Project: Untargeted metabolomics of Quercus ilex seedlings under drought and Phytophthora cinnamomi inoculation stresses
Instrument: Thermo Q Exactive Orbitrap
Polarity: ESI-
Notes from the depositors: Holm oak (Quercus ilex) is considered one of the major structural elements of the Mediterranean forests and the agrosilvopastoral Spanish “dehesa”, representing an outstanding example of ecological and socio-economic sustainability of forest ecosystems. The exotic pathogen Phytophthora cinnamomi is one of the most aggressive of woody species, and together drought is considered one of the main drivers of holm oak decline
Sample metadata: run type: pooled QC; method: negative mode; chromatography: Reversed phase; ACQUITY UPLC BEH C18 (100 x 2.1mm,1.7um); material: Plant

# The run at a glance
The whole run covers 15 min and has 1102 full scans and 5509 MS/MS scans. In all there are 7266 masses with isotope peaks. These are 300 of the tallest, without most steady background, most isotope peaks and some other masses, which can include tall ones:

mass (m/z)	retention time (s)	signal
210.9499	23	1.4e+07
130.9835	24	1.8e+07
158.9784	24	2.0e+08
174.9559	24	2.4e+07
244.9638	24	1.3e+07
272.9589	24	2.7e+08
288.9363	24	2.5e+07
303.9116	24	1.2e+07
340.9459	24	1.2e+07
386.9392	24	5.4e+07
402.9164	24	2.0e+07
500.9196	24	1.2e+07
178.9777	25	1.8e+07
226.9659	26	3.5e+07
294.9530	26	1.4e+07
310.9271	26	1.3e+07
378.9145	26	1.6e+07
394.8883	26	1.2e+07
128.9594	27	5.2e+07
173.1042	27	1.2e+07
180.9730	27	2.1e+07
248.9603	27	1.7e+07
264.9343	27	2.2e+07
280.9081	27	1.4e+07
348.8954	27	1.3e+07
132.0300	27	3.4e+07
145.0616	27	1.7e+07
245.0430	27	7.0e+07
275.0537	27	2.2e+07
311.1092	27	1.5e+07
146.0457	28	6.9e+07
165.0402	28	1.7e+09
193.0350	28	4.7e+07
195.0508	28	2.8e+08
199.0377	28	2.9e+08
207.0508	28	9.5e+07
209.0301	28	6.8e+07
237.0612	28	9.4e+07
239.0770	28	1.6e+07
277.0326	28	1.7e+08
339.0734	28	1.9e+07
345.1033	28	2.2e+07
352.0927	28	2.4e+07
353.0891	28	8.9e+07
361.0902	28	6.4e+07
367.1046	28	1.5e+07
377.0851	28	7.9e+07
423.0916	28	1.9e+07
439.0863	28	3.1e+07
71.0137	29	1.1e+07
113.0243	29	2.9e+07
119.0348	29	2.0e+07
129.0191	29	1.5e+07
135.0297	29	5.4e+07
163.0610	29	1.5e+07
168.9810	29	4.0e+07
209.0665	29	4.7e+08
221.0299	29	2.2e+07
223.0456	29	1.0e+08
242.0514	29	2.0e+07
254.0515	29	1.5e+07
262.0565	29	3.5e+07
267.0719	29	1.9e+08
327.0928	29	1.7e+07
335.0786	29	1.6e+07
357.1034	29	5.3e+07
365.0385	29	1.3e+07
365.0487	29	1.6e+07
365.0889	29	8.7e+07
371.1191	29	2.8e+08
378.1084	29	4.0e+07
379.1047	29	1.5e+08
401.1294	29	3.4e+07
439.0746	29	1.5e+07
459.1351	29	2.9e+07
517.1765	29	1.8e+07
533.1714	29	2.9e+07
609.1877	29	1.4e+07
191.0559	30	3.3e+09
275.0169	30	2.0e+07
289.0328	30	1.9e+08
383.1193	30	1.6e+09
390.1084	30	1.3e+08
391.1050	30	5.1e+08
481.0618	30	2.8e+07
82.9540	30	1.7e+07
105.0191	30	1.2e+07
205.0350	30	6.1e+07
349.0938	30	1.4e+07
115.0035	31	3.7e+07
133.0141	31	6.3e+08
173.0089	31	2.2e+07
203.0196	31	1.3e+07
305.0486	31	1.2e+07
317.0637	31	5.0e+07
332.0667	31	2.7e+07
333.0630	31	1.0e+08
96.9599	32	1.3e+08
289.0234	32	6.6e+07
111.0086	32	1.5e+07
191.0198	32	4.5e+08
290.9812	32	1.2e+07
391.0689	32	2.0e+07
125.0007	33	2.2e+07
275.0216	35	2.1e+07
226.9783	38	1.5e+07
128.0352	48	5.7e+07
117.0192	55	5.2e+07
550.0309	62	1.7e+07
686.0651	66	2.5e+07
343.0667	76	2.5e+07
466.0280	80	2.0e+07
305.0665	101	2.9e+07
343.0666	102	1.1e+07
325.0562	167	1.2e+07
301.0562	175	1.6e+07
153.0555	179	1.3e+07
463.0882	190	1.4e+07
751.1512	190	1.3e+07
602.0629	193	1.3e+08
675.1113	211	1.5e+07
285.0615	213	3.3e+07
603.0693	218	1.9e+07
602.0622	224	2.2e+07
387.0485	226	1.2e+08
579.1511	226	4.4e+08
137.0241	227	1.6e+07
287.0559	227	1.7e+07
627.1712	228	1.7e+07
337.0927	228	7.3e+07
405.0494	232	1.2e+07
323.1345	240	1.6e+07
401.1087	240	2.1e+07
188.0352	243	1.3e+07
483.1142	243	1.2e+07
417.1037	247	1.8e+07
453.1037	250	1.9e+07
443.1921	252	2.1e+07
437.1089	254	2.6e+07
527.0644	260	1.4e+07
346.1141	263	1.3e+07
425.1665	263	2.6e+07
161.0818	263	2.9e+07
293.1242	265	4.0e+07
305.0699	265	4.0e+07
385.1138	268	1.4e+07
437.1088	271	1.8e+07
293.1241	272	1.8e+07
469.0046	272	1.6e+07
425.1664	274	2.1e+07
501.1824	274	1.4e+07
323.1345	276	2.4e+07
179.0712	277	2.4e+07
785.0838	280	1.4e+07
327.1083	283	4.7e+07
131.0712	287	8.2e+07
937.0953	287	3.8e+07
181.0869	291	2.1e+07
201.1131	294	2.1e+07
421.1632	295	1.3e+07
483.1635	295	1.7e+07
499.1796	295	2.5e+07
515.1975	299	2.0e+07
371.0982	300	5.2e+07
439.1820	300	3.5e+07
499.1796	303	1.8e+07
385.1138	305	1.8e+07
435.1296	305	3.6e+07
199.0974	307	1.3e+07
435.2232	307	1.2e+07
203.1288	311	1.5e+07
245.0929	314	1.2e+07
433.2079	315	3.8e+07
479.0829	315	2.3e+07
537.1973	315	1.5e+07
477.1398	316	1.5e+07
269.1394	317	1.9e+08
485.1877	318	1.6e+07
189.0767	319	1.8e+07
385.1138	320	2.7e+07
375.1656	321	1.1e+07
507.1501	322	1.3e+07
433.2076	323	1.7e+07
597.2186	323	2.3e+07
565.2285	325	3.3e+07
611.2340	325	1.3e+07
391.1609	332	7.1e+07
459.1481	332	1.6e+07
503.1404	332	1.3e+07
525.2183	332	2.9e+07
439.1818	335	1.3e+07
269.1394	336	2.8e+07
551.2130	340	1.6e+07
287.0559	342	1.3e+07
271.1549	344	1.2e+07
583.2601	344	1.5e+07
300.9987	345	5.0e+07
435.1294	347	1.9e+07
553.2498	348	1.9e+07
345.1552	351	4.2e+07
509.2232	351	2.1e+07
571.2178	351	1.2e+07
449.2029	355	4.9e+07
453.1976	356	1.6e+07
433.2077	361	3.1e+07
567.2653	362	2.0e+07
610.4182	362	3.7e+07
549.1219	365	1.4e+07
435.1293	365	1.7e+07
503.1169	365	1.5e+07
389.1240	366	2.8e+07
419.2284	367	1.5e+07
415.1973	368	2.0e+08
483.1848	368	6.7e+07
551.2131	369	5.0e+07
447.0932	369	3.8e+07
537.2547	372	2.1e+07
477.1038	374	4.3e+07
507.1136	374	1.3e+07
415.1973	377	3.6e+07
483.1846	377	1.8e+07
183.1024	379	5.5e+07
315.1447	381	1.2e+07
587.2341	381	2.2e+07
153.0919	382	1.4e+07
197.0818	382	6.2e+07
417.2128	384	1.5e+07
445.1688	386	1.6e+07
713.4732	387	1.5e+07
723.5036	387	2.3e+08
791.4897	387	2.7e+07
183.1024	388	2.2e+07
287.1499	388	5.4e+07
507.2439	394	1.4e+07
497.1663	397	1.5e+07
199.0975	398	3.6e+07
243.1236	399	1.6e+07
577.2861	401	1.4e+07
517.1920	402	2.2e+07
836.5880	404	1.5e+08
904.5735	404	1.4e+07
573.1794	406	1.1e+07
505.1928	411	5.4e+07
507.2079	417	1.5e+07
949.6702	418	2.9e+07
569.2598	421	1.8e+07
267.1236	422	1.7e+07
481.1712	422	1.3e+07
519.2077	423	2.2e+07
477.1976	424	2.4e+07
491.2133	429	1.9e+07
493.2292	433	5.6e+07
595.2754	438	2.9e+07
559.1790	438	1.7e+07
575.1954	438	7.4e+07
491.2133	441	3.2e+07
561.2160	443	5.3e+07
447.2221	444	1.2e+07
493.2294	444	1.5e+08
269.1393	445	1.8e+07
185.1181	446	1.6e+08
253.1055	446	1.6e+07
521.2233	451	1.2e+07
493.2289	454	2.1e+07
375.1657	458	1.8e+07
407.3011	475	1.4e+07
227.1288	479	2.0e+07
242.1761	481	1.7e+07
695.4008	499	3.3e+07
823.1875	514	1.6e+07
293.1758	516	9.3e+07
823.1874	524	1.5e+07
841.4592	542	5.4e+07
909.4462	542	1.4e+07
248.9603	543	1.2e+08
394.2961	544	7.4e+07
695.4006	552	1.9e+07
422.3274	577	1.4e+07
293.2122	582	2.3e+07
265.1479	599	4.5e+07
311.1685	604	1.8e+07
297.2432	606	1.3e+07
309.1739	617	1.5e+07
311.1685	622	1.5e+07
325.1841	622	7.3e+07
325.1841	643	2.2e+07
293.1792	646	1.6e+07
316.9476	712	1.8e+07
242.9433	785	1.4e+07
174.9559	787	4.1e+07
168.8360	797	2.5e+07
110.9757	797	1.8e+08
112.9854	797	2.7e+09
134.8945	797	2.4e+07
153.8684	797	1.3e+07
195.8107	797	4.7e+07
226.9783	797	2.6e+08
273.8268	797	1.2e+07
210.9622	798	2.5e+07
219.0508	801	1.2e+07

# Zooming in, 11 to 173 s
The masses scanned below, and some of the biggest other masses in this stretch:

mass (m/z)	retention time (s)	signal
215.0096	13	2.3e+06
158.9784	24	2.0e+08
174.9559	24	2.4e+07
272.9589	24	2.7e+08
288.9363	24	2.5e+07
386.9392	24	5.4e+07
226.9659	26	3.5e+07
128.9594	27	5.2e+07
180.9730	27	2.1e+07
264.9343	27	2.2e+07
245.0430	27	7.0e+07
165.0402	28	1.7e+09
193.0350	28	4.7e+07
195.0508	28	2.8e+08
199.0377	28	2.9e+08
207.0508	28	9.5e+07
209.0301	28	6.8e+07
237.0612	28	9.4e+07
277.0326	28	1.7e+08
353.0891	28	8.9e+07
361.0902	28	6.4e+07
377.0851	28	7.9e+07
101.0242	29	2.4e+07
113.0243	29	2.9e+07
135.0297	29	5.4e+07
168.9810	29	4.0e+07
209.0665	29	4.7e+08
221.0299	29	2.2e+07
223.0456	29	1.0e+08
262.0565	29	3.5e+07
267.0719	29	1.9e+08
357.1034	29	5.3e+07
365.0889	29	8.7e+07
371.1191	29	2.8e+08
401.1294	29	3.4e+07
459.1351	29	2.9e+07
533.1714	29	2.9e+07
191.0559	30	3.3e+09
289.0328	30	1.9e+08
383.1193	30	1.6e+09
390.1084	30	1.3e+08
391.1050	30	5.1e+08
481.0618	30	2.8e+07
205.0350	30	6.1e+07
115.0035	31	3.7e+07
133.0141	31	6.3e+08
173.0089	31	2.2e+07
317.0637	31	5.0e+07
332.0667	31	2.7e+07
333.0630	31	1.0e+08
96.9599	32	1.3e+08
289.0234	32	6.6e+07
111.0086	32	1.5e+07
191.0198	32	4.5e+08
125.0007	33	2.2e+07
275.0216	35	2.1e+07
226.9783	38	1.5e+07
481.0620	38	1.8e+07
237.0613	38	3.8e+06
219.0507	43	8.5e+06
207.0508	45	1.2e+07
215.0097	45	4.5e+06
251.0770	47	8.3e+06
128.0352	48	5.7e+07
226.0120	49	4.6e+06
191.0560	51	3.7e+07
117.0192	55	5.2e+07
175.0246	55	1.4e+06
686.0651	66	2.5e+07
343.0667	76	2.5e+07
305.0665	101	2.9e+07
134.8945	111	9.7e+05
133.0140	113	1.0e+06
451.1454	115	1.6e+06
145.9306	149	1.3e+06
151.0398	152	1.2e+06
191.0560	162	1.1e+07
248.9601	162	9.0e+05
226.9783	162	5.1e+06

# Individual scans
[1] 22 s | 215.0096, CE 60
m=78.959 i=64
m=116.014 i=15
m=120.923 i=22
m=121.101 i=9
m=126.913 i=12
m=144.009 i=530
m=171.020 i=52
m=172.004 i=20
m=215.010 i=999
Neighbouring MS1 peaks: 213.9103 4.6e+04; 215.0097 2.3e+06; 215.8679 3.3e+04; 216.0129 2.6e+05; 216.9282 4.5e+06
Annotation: Likely formula C10H4N2O4 ([M-H]-, ion C10H3N2O4-). Confidence 0.99.
Chance of each structure for C10H4N2O4 [M-H]-: 49% pyrrolo[3,4-f]isoindole-1,3,5,7-tetrone, O=c1[nH]c(=O)c2cc3c(=O)[nH]c(=O)c3cc12 | 11% pyrrolo[3,4-e]isoindole-1,3,6,8-tetrone, O=c1[nH]c(=O)c2c1ccc1c(=O)[nH]c(=O)c12 | 4% 3,5-diiminofuro[3,4-f][2]benzofuran-1,7-dione, N=c1oc(=O)c2cc3c(=O)oc(=N)c3cc12 | 36% other

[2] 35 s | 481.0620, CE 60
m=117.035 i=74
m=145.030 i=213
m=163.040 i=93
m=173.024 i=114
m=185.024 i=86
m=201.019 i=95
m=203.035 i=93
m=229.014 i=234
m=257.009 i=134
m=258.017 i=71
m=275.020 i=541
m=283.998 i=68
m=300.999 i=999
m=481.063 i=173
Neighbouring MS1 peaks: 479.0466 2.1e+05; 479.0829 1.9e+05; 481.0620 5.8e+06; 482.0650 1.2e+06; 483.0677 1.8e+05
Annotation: Likely formula C20H18O14 ([M-H]-, ion C20H17O14-). Confidence 1.00.
Peak assignments: 481.063 precursor | 275.020 C13H7O7- | 203.035 C11H7O4- | 163.040 C9H7O3- | 145.030 C9H5O2- | 117.035 C8H5O-

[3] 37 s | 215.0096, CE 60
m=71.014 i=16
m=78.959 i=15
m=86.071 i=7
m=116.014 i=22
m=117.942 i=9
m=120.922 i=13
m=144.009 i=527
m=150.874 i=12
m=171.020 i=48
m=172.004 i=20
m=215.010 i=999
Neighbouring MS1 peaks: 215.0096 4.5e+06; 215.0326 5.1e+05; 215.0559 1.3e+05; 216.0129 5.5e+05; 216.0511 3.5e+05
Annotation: Likely formula C10H4N2O4 ([M-H]-, ion C10H3N2O4-). Confidence 0.99.
Chance of each structure for C10H4N2O4 [M-H]-: 49% pyrrolo[3,4-f]isoindole-1,3,5,7-tetrone, O=c1[nH]c(=O)c2cc3c(=O)[nH]c(=O)c3cc12 | 11% pyrrolo[3,4-e]isoindole-1,3,6,8-tetrone, O=c1[nH]c(=O)c2c1ccc1c(=O)[nH]c(=O)c12 | 4% 3,5-diiminofuro[3,4-f][2]benzofuran-1,7-dione, N=c1oc(=O)c2cc3c(=O)oc(=N)c3cc12 | 36% other

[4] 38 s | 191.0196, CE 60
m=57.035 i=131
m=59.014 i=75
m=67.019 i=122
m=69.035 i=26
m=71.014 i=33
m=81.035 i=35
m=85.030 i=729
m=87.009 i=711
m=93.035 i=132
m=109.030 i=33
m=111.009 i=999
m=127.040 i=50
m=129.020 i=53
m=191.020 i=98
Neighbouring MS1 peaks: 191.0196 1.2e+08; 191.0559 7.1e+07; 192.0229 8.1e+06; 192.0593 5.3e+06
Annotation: Neutral formula C6H8O7 ([M-H]-); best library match Citric acid, SMILES C(=O)(O)CC(O)(CC(=O)O)C(=O)O.
Peak assignments: 191.020 precursor | 129.020 C5H5O4- | 111.009 C5H3O3- | 87.009 C3H3O3- | 85.030 C4H5O2- | 67.019 C4H3O- | 59.014 C2H3O2- acetate or sugar cross-ring ion | 57.035 C3H5O-

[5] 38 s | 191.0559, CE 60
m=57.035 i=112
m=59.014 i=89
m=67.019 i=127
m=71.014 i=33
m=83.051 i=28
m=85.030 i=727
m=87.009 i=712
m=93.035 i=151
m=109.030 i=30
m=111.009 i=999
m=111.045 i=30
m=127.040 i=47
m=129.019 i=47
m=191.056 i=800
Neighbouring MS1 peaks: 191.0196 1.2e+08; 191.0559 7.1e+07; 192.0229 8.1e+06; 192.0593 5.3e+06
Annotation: Ion formula C7H11O6-; adduct and structure open. Possibly formed in the source. Confidence 1.00.
Peak assignments: 191.056 precursor | 129.019 C5H5O4- | 127.040 C6H7O3- | 111.009 C5H3O3- | 93.035 C6H5O- | 87.009 C3H3O3- | 85.030 C4H5O2- | 67.019 C4H3O- | 59.014 C2H3O2- | 57.035 C3H5O-

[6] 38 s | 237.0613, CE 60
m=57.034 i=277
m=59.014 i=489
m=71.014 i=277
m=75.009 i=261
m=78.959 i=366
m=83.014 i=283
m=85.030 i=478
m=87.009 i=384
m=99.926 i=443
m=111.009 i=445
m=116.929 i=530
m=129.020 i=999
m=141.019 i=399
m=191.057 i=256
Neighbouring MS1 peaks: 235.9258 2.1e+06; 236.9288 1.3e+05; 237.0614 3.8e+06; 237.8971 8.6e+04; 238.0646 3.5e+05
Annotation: Ion formula C8H13O8-; adduct and structure open. Confidence 0.99.
Peak assignments: 191.057 C7H11O6- | 141.019 C6H5O4- | 129.020 C5H5O4- | 111.009 C5H3O3- | 87.009 C3H3O3- | 85.030 C4H5O2- | 83.014 C4H3O2- | 75.009 C2H3O3- | 71.014 C3H3O2- | 59.014 C2H3O2- | 57.034 C3H5O-

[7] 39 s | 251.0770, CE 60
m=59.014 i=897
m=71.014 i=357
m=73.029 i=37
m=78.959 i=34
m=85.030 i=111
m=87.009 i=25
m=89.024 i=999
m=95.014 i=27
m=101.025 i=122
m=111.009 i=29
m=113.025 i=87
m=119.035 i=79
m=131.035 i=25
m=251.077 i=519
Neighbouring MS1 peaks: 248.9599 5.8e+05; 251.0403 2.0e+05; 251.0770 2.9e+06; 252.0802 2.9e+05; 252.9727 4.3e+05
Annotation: Ion formula C9H15O8-; adduct and structure open. Confidence 1.00.
Peak assignments: 251.077 precursor | 119.035 C4H7O4- | 113.025 C5H5O3- | 101.025 C4H5O3- | 89.024 C3H5O3- | 85.030 C4H5O2- | 71.014 C3H3O2- | 59.014 C2H3O2-

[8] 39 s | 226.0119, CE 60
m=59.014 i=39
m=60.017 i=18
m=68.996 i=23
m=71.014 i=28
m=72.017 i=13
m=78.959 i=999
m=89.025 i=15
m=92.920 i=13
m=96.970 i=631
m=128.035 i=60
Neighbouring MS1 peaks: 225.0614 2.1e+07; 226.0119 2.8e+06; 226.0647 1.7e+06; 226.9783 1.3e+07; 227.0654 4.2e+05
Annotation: Likely formula C5H10NO7P ([M-H]-, ion C5H9NO7P-). Confidence 0.98.
Chance of each structure for C5H10NO7P [M-H]-: 29% gamma-Glutamyl phosphate, NC(CCC(=O)OP(=O)(O)O)C(=O)O | 71% other
Peak assignments: 128.035 C5H6NO3- | 96.970 H2O4P- | 78.959 O3P-

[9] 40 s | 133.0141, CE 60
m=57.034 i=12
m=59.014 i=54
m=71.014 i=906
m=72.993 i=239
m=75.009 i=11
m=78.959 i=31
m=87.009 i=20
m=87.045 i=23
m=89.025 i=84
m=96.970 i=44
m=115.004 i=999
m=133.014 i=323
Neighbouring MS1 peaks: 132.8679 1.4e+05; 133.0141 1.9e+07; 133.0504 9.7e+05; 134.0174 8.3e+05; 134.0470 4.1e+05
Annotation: Ion formula C4H5O5-; adduct and structure open. Confidence 1.00.
Peak assignments: 133.014 precursor | 115.004 C4H3O4- | 89.025 C3H5O3- | 72.993 C2HO3- | 71.014 C3H3O2- | 59.014 C2H3O2-

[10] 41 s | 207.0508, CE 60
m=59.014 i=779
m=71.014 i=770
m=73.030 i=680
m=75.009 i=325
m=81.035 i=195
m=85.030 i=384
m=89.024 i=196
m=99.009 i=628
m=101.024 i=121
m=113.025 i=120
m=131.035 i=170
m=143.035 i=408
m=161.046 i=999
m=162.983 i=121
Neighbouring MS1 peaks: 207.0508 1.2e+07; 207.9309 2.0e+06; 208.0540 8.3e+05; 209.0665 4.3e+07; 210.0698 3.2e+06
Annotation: Level 3: related to the [M+HCOO]- ion of Ribono-1,4-lactone, O=C1OC(CO)C(O)C1O, with +CH2 (+14.0157 Da). Formula C6H10O5, [M+HCOO]-. Probably one more CH2 (methylated form or homolog); the site is not known. The link is tentative.
Peak assignments: 161.046 C6H9O5- | 143.035 C6H7O4- | 113.025 C5H5O3- | 101.024 C4H5O3- | 99.009 C4H3O3- | 89.024 C3H5O3- | 85.030 C4H5O2- | 81.035 C5H5O- | 75.009 C2H3O3- | 73.030 C3H5O2- | 71.014 C3H3O2- | 59.014 C2H3O2-

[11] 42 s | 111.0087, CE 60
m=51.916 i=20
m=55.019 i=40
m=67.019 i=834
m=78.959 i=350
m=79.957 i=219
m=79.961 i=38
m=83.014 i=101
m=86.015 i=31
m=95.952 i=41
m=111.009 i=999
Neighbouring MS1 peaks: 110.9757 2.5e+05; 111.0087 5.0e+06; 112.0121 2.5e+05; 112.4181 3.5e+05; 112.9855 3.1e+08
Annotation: Likely formula C5H4O3 ([M-H]-, ion C5H3O3-). Confidence 0.99.
Chance of each structure for C5H4O3 [M-H]-: 14% O=C1C=CC(=CO)O1 (in silico) | 8% 3-hydroxy-2H-pyran-2-one, O=c1occcc1O | 5% Citraconic anhydride, CC1=CC(=O)OC1=O | 73% other
Peak assignments: 111.009 precursor | 83.014 C4H3O2- | 67.019 C4H3O- | 55.019 C3H3O-

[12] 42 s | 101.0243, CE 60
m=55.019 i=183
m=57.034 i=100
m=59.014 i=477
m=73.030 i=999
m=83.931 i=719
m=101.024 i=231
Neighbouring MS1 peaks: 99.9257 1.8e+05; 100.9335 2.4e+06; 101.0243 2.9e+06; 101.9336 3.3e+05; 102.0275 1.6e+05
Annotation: Ion formula C4H5O3-; adduct and structure open. Confidence 0.99.
Peak assignments: 101.024 precursor | 73.030 C3H5O2- | 59.014 C2H3O2- | 57.034 C3H5O- | 55.019 C3H3O-

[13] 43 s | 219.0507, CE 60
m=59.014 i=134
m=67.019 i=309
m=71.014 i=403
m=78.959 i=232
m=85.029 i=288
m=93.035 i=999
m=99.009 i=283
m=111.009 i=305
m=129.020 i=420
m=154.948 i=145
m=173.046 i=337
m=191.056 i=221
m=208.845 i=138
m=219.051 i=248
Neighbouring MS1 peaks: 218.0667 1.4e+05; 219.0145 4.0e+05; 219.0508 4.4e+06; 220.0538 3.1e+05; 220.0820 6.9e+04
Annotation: Ion formula C8H11O7-; adduct and structure open. Confidence 1.00.
Peak assignments: 219.051 precursor | 191.056 C7H11O6- | 173.046 C7H9O5- | 129.020 C5H5O4- | 111.009 C5H3O3- | 99.009 C4H3O3- | 93.035 C6H5O- | 85.029 C4H5O2- | 71.014 C3H3O2- | 67.019 C4H3O- | 59.014 C2H3O2-

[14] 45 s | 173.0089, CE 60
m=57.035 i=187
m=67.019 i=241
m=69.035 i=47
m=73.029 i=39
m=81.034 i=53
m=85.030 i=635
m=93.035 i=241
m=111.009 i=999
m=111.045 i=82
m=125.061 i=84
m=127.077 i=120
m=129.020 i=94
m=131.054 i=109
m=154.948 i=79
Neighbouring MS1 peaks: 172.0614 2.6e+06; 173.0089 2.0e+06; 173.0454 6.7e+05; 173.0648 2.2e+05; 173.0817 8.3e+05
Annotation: Comes out with scan 4, and the two masses fit one molecule, C6H8O7, as [M-H]- there and [M-H-H2O]- here. That would make the ion C6H5O6-.
Peak assignments: 129.020 C5H5O4- | 111.009 C5H3O3- | 85.030 C4H5O2- | 67.019 C4H3O- | 57.035 C3H5O-

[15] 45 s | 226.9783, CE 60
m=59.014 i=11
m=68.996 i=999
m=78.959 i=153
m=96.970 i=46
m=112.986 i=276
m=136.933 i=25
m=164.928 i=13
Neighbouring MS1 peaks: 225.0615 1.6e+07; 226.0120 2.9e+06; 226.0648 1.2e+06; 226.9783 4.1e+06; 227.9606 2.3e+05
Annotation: Ion formula C4HF6O4-; adduct and structure open. Confidence 0.98. Likely class: Carboxylic acids and derivatives.
Peak assignments: 112.986 C2F3O2- | 68.996 CF3-

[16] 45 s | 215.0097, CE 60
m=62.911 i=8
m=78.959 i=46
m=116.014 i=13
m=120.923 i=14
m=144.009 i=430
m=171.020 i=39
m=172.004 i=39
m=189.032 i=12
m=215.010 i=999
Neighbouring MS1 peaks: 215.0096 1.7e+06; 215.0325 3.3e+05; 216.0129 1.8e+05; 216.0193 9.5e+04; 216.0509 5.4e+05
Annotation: Likely formula C10H4N2O4 ([M-H]-, ion C10H3N2O4-). Confidence 0.99.
Chance of each structure for C10H4N2O4 [M-H]-: 49% pyrrolo[3,4-f]isoindole-1,3,5,7-tetrone, O=c1[nH]c(=O)c2cc3c(=O)[nH]c(=O)c3cc12 | 11% pyrrolo[3,4-e]isoindole-1,3,6,8-tetrone, O=c1[nH]c(=O)c2c1ccc1c(=O)[nH]c(=O)c12 | 4% 3,5-diiminofuro[3,4-f][2]benzofuran-1,7-dione, N=c1oc(=O)c2cc3c(=O)oc(=N)c3cc12 | 36% other

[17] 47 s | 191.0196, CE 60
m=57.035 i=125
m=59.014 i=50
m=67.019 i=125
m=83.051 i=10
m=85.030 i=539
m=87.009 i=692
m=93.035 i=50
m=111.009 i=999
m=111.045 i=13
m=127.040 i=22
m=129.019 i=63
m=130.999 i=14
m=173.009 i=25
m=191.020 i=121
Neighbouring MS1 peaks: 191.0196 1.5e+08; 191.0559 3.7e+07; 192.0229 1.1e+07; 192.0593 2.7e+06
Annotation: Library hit: Citric acid; C6H8O7; [M-H]-; C(=O)(O)C(O)(CC(=O)O)CC(=O)O.
Peak assignments: 191.020 precursor | 129.019 C5H5O4- | 111.009 C5H3O3- | 87.009 C3H3O3- | 85.030 C4H5O2- | 67.019 C4H3O- | 59.014 C2H3O2- acetate or sugar cross-ring ion | 57.035 C3H5O-

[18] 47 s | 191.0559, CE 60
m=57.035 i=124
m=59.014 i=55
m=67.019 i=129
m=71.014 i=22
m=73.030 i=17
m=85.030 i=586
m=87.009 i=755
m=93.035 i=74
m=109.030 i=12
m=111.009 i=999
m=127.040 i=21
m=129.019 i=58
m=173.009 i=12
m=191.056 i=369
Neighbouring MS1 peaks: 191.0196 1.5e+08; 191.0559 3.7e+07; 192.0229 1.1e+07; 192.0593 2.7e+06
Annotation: Ion formula C7H11O6-; adduct and structure open. Possibly formed in the source. Confidence 1.00.
Peak assignments: 191.056 precursor | 129.019 C5H5O4- | 111.009 C5H3O3- | 93.035 C6H5O- | 87.009 C3H3O3- | 85.030 C4H5O2- | 67.019 C4H3O- | 59.014 C2H3O2- | 57.035 C3H5O-

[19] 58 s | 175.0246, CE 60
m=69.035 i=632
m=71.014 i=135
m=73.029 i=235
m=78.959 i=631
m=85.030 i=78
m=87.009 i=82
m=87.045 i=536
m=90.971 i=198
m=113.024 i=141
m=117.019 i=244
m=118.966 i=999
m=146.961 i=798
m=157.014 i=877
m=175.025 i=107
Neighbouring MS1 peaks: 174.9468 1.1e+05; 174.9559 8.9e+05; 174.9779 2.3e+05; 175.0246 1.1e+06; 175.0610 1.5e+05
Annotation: Ion formula C6H7O6-; adduct and structure open. Confidence 1.00. The spectrum may be mixed.
Peak assignments: 175.025 precursor | 157.014 C6H5O5- | 117.019 C4H5O4- | 113.024 C5H5O3- | 87.045 C4H7O2- | 87.009 C3H3O3- | 85.030 C4H5O2- | 73.029 C3H5O2- | 71.014 C3H3O2- | 69.035 C4H5O-

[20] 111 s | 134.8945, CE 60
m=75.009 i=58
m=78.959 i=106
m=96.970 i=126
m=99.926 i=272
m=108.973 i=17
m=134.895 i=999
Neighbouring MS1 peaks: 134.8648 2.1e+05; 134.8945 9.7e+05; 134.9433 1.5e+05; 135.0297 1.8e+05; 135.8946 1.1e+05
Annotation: Likely inorganic or metal-containing ion. Confidence 0.80.

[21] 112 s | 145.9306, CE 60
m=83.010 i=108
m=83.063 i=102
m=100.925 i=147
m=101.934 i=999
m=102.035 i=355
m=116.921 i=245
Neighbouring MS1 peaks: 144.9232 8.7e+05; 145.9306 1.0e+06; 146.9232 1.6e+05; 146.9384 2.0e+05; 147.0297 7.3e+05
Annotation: Likely inorganic or metal-containing ion. Confidence 0.80.

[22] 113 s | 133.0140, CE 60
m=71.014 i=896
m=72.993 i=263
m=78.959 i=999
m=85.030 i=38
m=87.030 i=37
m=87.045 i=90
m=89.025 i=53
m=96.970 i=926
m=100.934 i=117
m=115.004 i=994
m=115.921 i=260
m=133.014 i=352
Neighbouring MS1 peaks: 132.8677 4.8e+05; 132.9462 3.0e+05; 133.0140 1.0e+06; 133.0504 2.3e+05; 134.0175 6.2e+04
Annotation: Ion formula C4H5O5-; adduct and structure open. The spectrum may be mixed.

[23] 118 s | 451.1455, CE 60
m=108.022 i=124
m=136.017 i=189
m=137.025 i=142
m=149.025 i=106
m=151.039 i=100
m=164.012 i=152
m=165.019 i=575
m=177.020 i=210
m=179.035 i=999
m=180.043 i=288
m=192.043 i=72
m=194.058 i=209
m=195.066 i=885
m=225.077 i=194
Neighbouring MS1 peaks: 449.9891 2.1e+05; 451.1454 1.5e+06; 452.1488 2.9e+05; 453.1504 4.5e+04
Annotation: Likely formula C17H26O11 ([M+HCOO]-, ion C18H27O13-). Confidence 0.99.
Chance of each structure for C17H26O11 [M+HCOO]-: 24% COc1cc(C(O)C(O)CO)cc(OC)c1OC1OC(CO)C(O)C(O)C1O | 10% COc1cc(C(O)C(O)COC2OC(CO)C(O)C(O)C2O)cc(OC)c1O | 10% COc1cc(C(O)C(CO)OC2OC(CO)C(O)C(O)C2O)cc(OC)c1O | 4% COc1cc(C(OC2OC(CO)C(O)C(O)C2O)C(O)CO)cc(OC)c1O | 52% other
Peak assignments: 225.077 C11H13O5- | 195.066 C10H11O4- | 194.058 C10H10O4-• | 180.043 C9H8O4-• | 179.035 C9H7O4- | 177.020 C9H5O4- | 165.019 C8H5O4- | 151.039 C8H7O3- | 149.025 C8H5O3- | 137.025 C7H5O3- | 136.017 C7H4O3-• | 108.022 C6H4O2-•

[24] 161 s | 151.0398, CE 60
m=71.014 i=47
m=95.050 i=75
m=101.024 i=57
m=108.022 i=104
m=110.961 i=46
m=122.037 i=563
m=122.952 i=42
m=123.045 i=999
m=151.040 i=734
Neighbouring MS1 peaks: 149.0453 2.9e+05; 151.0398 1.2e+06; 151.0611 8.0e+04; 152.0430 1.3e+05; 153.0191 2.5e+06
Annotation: Ion formula C8H7O3-; adduct and structure open. Confidence 1.00.
Peak assignments: 151.040 precursor | 123.045 C7H7O2- | 122.037 C7H6O2-• | 108.022 C6H4O2-• | 101.024 C4H5O3- | 95.050 C6H7O- | 71.014 C3H3O2-

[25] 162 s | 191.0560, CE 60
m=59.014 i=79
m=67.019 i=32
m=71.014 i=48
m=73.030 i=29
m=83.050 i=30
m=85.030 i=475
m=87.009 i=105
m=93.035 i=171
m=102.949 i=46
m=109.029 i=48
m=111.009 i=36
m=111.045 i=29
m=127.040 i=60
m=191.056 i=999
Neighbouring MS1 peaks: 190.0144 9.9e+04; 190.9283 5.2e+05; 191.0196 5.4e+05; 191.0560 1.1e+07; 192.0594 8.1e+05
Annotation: [M-H]- of Quinic acid (C7H12O6); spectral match. OC1C(O)CC(O)(C(=O)O)CC1O.
Peak assignments: 191.056 precursor | 127.040 C6H7O3- | 111.045 C6H7O2- | 109.029 C6H5O2- | 93.035 C6H5O- | 87.009 C3H3O3- | 85.030 C4H5O2- | 83.050 C5H7O- | 73.030 C3H5O2- | 71.014 C3H3O2- | 67.019 C4H3O- | 59.014 C2H3O2- acetate or sugar cross-ring ion

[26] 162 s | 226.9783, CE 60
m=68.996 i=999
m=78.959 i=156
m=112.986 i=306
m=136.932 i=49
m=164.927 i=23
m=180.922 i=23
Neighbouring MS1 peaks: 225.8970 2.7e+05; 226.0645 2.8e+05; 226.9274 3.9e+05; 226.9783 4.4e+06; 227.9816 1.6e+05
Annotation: Ion formula C4HF6O4-; adduct and structure open. Confidence 0.98. Likely class: Carboxylic acids and derivatives.
Peak assignments: 112.986 C2F3O2- | 68.996 CF3-

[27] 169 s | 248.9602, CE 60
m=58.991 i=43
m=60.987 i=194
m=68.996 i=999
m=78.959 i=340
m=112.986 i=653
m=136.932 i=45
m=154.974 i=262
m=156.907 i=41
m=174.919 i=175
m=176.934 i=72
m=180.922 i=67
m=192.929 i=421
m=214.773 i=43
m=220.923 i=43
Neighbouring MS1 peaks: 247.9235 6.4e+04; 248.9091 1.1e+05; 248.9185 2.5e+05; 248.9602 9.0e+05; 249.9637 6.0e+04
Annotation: Ion formula C4F6NaO4-; adduct and structure open. This ion alone may not settle the call. Confidence 0.96.
Peak assignments: 154.974 C2F4NaO2- | 112.986 C2F3O2- | 68.996 CF3-

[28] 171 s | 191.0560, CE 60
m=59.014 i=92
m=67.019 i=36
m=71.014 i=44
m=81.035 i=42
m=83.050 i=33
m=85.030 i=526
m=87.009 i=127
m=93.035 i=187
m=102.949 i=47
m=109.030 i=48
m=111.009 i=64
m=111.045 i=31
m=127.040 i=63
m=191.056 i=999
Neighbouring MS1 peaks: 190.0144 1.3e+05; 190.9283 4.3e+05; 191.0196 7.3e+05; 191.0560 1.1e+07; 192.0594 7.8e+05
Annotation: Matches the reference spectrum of Quinic acid. Formula C7H12O6, ion [M-H]-, structure O=C(O)C1(O)CC(O)C(O)C(O)C1.
Peak assignments: 191.056 precursor | 127.040 C6H7O3- | 111.045 C6H7O2- | 109.030 C6H5O2- | 93.035 C6H5O- | 87.009 C3H3O3- | 85.030 C4H5O2- | 83.050 C5H7O- | 81.035 C5H5O- | 71.014 C3H3O2- | 67.019 C4H3O- | 59.014 C2H3O2- acetate or sugar cross-ring ion

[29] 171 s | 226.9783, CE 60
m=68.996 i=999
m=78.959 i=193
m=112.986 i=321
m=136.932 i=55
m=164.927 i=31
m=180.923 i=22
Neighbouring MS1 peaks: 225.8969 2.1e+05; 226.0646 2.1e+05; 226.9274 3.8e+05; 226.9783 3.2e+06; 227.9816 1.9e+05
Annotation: Ion formula C4HF6O4-; adduct and structure open. Confidence 0.98.
Peak assignments: 112.986 C2F3O2- | 68.996 CF3-

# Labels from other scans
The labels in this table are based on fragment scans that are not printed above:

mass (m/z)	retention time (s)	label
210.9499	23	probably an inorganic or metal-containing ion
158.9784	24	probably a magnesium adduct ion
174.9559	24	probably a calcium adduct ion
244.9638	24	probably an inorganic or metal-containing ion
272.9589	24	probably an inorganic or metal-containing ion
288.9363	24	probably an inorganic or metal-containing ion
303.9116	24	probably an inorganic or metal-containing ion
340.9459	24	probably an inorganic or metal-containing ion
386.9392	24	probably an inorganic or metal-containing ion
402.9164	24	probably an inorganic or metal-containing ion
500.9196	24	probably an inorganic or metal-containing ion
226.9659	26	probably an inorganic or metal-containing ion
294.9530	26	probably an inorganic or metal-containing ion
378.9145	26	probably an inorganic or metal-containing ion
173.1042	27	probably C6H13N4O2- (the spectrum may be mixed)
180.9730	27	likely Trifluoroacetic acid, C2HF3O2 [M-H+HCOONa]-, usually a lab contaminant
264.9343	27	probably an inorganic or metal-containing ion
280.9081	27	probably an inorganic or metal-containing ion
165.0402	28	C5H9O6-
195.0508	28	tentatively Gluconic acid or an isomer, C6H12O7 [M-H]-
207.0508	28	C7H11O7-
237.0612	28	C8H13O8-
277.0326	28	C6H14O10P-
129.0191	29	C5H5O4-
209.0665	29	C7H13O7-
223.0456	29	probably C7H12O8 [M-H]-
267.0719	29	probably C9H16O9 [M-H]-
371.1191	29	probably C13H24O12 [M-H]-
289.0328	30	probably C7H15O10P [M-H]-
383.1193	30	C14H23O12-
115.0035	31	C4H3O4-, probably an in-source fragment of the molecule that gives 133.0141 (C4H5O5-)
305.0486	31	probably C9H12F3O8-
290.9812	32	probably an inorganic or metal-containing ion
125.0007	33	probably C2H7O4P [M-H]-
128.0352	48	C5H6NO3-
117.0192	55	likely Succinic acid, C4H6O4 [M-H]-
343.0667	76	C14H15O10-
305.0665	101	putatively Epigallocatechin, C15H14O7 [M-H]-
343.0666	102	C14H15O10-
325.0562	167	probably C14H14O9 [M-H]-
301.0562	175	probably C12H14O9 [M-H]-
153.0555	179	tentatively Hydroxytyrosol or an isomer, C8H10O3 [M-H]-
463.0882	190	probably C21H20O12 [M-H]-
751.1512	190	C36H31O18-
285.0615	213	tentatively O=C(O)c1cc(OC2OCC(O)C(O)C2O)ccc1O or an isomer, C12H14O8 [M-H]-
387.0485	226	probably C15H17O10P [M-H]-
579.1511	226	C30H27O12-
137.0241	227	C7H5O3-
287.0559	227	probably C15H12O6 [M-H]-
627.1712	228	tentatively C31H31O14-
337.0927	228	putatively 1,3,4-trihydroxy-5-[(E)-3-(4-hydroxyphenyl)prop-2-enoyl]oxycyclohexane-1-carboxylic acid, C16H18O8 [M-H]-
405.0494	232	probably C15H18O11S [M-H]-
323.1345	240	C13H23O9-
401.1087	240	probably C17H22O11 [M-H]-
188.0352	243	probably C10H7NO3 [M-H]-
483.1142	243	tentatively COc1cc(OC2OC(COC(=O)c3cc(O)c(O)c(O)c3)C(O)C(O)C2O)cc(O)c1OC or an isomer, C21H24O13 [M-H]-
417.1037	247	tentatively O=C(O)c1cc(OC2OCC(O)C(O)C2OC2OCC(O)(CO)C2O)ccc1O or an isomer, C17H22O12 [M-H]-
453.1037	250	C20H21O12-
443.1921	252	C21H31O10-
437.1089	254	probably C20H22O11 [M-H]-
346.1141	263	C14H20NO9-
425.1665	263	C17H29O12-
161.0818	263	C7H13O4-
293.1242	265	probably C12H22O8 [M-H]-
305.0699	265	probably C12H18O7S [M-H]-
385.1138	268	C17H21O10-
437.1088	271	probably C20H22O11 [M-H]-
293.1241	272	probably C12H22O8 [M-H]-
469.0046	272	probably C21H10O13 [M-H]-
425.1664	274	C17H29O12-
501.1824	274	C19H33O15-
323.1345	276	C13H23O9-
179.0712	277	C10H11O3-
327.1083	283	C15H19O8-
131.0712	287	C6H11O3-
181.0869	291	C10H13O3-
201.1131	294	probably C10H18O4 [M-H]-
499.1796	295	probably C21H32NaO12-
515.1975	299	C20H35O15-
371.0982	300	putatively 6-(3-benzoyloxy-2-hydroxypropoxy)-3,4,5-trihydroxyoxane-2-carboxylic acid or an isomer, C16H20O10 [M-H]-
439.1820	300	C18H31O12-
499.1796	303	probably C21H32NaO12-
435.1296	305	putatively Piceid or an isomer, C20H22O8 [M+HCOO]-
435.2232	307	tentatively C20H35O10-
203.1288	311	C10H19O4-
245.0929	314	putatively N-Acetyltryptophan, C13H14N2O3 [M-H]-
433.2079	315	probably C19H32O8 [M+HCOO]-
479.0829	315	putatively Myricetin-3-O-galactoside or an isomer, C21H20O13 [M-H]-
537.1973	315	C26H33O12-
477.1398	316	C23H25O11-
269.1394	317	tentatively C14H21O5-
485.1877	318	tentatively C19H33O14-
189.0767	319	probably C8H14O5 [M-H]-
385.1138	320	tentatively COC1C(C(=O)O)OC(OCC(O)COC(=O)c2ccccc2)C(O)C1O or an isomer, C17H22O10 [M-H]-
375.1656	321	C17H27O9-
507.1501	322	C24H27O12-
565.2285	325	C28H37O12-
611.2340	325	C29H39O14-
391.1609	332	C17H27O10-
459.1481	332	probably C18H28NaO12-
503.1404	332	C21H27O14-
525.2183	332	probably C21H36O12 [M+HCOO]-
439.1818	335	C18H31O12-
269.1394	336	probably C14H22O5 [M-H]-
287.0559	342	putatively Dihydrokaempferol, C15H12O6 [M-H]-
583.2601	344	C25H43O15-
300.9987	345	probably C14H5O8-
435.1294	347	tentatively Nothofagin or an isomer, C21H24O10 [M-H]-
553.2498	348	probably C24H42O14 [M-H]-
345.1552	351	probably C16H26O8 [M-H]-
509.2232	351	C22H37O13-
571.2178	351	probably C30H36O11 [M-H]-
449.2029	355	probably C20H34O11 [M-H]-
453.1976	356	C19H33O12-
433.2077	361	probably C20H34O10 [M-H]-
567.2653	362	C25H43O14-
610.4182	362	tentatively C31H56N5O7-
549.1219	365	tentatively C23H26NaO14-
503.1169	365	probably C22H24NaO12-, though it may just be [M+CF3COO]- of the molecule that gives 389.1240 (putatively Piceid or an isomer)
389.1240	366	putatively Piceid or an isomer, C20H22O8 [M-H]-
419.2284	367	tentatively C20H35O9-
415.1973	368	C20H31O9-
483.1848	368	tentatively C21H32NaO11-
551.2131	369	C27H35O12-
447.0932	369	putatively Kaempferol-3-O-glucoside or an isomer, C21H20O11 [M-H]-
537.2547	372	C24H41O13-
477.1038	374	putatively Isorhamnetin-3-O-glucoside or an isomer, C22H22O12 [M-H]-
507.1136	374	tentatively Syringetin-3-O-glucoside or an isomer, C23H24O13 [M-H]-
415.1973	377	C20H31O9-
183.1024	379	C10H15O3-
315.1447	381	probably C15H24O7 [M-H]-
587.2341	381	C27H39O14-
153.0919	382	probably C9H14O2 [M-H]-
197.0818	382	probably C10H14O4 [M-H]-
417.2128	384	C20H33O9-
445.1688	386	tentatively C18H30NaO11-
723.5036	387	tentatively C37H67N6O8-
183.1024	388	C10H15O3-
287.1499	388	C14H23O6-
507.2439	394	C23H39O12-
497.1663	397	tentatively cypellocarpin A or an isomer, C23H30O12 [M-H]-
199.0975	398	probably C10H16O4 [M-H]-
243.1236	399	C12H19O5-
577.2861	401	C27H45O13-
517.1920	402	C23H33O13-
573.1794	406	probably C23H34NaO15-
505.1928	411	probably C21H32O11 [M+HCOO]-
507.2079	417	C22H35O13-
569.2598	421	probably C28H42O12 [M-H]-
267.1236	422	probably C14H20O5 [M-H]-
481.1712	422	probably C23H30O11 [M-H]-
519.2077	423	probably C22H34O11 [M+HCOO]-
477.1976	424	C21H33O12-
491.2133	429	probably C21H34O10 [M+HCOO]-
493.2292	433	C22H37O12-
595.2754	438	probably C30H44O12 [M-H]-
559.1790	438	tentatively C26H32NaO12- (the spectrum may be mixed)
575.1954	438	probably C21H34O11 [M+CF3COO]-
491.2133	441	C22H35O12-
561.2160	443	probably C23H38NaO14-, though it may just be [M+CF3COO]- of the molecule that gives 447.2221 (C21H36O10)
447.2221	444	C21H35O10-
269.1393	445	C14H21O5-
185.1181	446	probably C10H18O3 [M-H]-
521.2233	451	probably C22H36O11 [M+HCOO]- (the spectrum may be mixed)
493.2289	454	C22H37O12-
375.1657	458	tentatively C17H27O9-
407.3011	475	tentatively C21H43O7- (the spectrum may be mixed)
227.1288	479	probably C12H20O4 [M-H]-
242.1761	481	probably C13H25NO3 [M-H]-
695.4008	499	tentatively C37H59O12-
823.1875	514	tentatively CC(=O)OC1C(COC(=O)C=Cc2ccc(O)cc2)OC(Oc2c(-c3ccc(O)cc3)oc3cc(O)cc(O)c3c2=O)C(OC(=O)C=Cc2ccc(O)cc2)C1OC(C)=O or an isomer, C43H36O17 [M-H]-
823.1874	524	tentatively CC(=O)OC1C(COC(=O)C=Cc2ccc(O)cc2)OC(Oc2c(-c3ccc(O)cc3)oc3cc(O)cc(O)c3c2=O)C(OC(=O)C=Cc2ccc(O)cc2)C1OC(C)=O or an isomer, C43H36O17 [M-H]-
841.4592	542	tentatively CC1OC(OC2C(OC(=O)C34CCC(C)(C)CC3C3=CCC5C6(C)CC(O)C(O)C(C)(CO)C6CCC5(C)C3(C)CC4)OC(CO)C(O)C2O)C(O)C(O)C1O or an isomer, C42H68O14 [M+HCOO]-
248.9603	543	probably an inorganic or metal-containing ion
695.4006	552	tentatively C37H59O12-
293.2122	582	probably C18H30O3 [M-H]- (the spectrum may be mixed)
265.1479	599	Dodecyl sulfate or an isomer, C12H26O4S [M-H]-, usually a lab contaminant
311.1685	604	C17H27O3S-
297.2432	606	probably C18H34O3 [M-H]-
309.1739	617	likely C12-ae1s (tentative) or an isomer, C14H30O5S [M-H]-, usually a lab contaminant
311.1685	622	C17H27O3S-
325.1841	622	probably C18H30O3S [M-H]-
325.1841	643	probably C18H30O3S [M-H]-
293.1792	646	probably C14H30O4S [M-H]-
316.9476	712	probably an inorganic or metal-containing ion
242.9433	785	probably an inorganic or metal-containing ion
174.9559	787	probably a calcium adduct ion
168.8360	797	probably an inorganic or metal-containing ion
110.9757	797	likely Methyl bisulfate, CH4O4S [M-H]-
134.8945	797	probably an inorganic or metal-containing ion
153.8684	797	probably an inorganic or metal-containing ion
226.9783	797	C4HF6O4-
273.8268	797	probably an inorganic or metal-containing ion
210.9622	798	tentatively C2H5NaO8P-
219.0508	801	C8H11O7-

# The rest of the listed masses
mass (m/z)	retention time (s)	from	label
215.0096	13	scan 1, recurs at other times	probably C10H4N2O4 [M-H]- (perhaps background, or a peak's tail)
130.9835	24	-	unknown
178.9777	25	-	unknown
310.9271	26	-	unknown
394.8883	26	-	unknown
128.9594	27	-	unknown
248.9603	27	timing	probably [2M+Na-2H]- of the molecule that gives 180.9730 (likely Trifluoroacetic acid), usually a lab contaminant
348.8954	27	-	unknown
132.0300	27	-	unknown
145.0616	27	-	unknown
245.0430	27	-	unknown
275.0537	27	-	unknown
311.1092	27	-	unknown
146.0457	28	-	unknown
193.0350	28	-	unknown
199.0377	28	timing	probably [M+Cl]- of the molecule that gives 209.0665 (C6H12O5)
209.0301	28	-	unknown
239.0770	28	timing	probably [2M-H]- of the molecule that gives 165.0402 (C4H8O4)
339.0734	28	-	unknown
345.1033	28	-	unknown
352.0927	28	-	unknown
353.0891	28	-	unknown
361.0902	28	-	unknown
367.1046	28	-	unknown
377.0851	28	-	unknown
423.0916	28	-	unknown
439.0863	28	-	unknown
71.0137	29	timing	probably an in-source fragment of the molecule that gives 133.0141 (C4H5O5-)
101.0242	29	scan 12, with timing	probably [M-H-H2O]- of the molecule that gives 165.0402 (C4H8O4)
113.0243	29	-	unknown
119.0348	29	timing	probably [M-H]- of the molecule that gives 165.0402 (C4H8O4)
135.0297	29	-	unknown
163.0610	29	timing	probably [M-H]- of the molecule that gives 209.0665 (C6H12O5)
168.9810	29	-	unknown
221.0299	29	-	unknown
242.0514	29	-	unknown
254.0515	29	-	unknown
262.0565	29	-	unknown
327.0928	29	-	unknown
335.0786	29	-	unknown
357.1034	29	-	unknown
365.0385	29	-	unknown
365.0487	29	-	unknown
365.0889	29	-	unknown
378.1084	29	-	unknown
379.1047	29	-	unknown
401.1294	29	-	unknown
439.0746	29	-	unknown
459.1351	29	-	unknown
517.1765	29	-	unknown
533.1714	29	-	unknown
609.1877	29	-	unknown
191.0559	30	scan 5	C7H11O6-
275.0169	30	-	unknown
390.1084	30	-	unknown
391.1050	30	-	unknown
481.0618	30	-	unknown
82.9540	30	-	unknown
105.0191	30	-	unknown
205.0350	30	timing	probably [M-H-H2O]- of the molecule that gives 223.0456 (C7H12O8)
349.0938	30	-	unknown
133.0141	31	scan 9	C4H5O5-
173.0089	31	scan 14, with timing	probably [M-H-H2O]- of the molecule that gives 191.0198 (putatively Citric acid)
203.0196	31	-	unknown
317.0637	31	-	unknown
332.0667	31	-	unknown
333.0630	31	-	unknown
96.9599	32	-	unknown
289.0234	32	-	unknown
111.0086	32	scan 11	probably C5H4O3 [M-H]-
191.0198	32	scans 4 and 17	putatively Citric acid, C6H8O7 [M-H]-
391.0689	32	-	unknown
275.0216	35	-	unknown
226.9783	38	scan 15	C4HF6O4-
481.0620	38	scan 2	probably C20H18O14 [M-H]-
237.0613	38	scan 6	C8H13O8-
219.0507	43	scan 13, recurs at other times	C8H11O7- (perhaps background, or a peak's tail)
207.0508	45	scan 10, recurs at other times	probably C6H10O5 [M+HCOO]- (perhaps background, or a peak's tail)
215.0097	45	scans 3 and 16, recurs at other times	probably C10H4N2O4 [M-H]- (perhaps background, or a peak's tail)
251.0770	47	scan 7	C9H15O8-
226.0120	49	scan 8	probably C5H10NO7P [M-H]-
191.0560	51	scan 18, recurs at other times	C7H11O6- (perhaps background, or a peak's tail)
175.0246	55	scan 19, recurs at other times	C6H7O6- (the spectrum may be mixed) (perhaps background, or a peak's tail)
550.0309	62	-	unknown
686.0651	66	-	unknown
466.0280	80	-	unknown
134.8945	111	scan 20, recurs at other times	probably an inorganic or metal-containing ion (perhaps background, or a peak's tail)
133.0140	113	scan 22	probably C4H5O5- (the spectrum may be mixed)
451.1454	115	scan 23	probably C17H26O11 [M+HCOO]-
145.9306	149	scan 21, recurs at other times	probably an inorganic or metal-containing ion (perhaps background, or a peak's tail)
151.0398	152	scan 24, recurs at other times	C8H7O3- (perhaps background, or a peak's tail)
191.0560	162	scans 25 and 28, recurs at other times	putatively Quinic acid, C7H12O6 [M-H]- (perhaps background, or a peak's tail)
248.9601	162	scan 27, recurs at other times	probably C4F6NaO4- (perhaps background, or a peak's tail)
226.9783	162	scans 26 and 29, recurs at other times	C4HF6O4- (perhaps background, or a peak's tail)
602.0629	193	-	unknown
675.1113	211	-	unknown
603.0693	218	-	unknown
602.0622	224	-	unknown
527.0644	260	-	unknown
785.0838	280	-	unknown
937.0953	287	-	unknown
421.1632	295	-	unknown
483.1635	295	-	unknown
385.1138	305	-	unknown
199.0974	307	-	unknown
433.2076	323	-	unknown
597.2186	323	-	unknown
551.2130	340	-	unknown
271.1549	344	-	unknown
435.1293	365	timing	probably [M+HCOO]- of the molecule that gives 389.1240 (putatively Piceid or an isomer)
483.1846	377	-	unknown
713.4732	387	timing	probably [M+Cl]- of the molecule that gives 723.5036 (tentatively C36H66N6O6)
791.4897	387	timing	probably [M+HCOO+HCOONa]- of the molecule that gives 723.5036 (tentatively C36H66N6O6)
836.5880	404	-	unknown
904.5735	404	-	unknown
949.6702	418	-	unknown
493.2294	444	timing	probably [M+HCOO]- of the molecule that gives 447.2221 (C21H36O10)
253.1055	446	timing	probably [M-H+HCOONa]- of the molecule that gives 185.1181 (C10H18O3)
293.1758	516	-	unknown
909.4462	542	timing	probably [M+HCOO+HCOONa]- of the molecule that gives 841.4592 (C42H68O14)
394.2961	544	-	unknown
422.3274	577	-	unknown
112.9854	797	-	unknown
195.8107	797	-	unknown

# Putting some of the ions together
- At 27 s, 2 masses probably come from one molecule, likely Trifluoroacetic acid (C2HF3O2), usually a lab contaminant: 180.9730 [M-H+HCOONa]- and 248.9603 [2M+Na-2H]-.
- At 28 s, 4 masses probably come from one molecule, C4H8O4: 165.0402 [M+HCOO]-, 119.0348 [M-H]-, 101.0242 [M-H-H2O]- and 239.0770 [2M-H]-.
- At 29 s, 2 masses probably come from one molecule, C7H12O8: 223.0456 [M-H]- and 205.0350 [M-H-H2O]-.
- At 29 s, 3 masses probably come from one molecule, C6H12O5: 209.0665 [M+HCOO]-, 163.0610 [M-H]- and 199.0377 [M+Cl]-.
- At 32 s, 2 masses probably come from one molecule, putatively Citric acid (C6H8O7): 191.0198 [M-H]- and 173.0089 [M-H-H2O]-.
- At 366 s, 2 masses probably come from one molecule, putatively Piceid or an isomer (C20H22O8): 389.1240 [M-H]- and 435.1293 [M+HCOO]-.
- At 387 s, 3 masses probably come from one molecule, C36H66N6O6: 723.5036 [M+HCOO]-, 713.4732 [M+Cl]- and 791.4897 [M+HCOO+HCOONa]-.
- At 444 s, 2 masses probably come from one molecule, C21H36O10: 447.2221 [M-H]- and 493.2294 [M+HCOO]-.
- At 446 s, 2 masses probably come from one molecule, C10H18O3: 185.1181 [M-H]- and 253.1055 [M-H+HCOONa]-.
- At 542 s, 2 masses probably come from one molecule, tentatively CC1OC(OC2C(OC(=O)C34CCC(C)(C)CC3C3=CCC5C6(C)CC(O)C(O)C(C)(CO)C6CCC5(C)C3(C)CC4)OC(CO)C(O)C2O)C(O)C(O)C1O or an isomer (C42H68O14): 841.4592 [M+HCOO]- and 909.4462 [M+HCOO+HCOONa]-.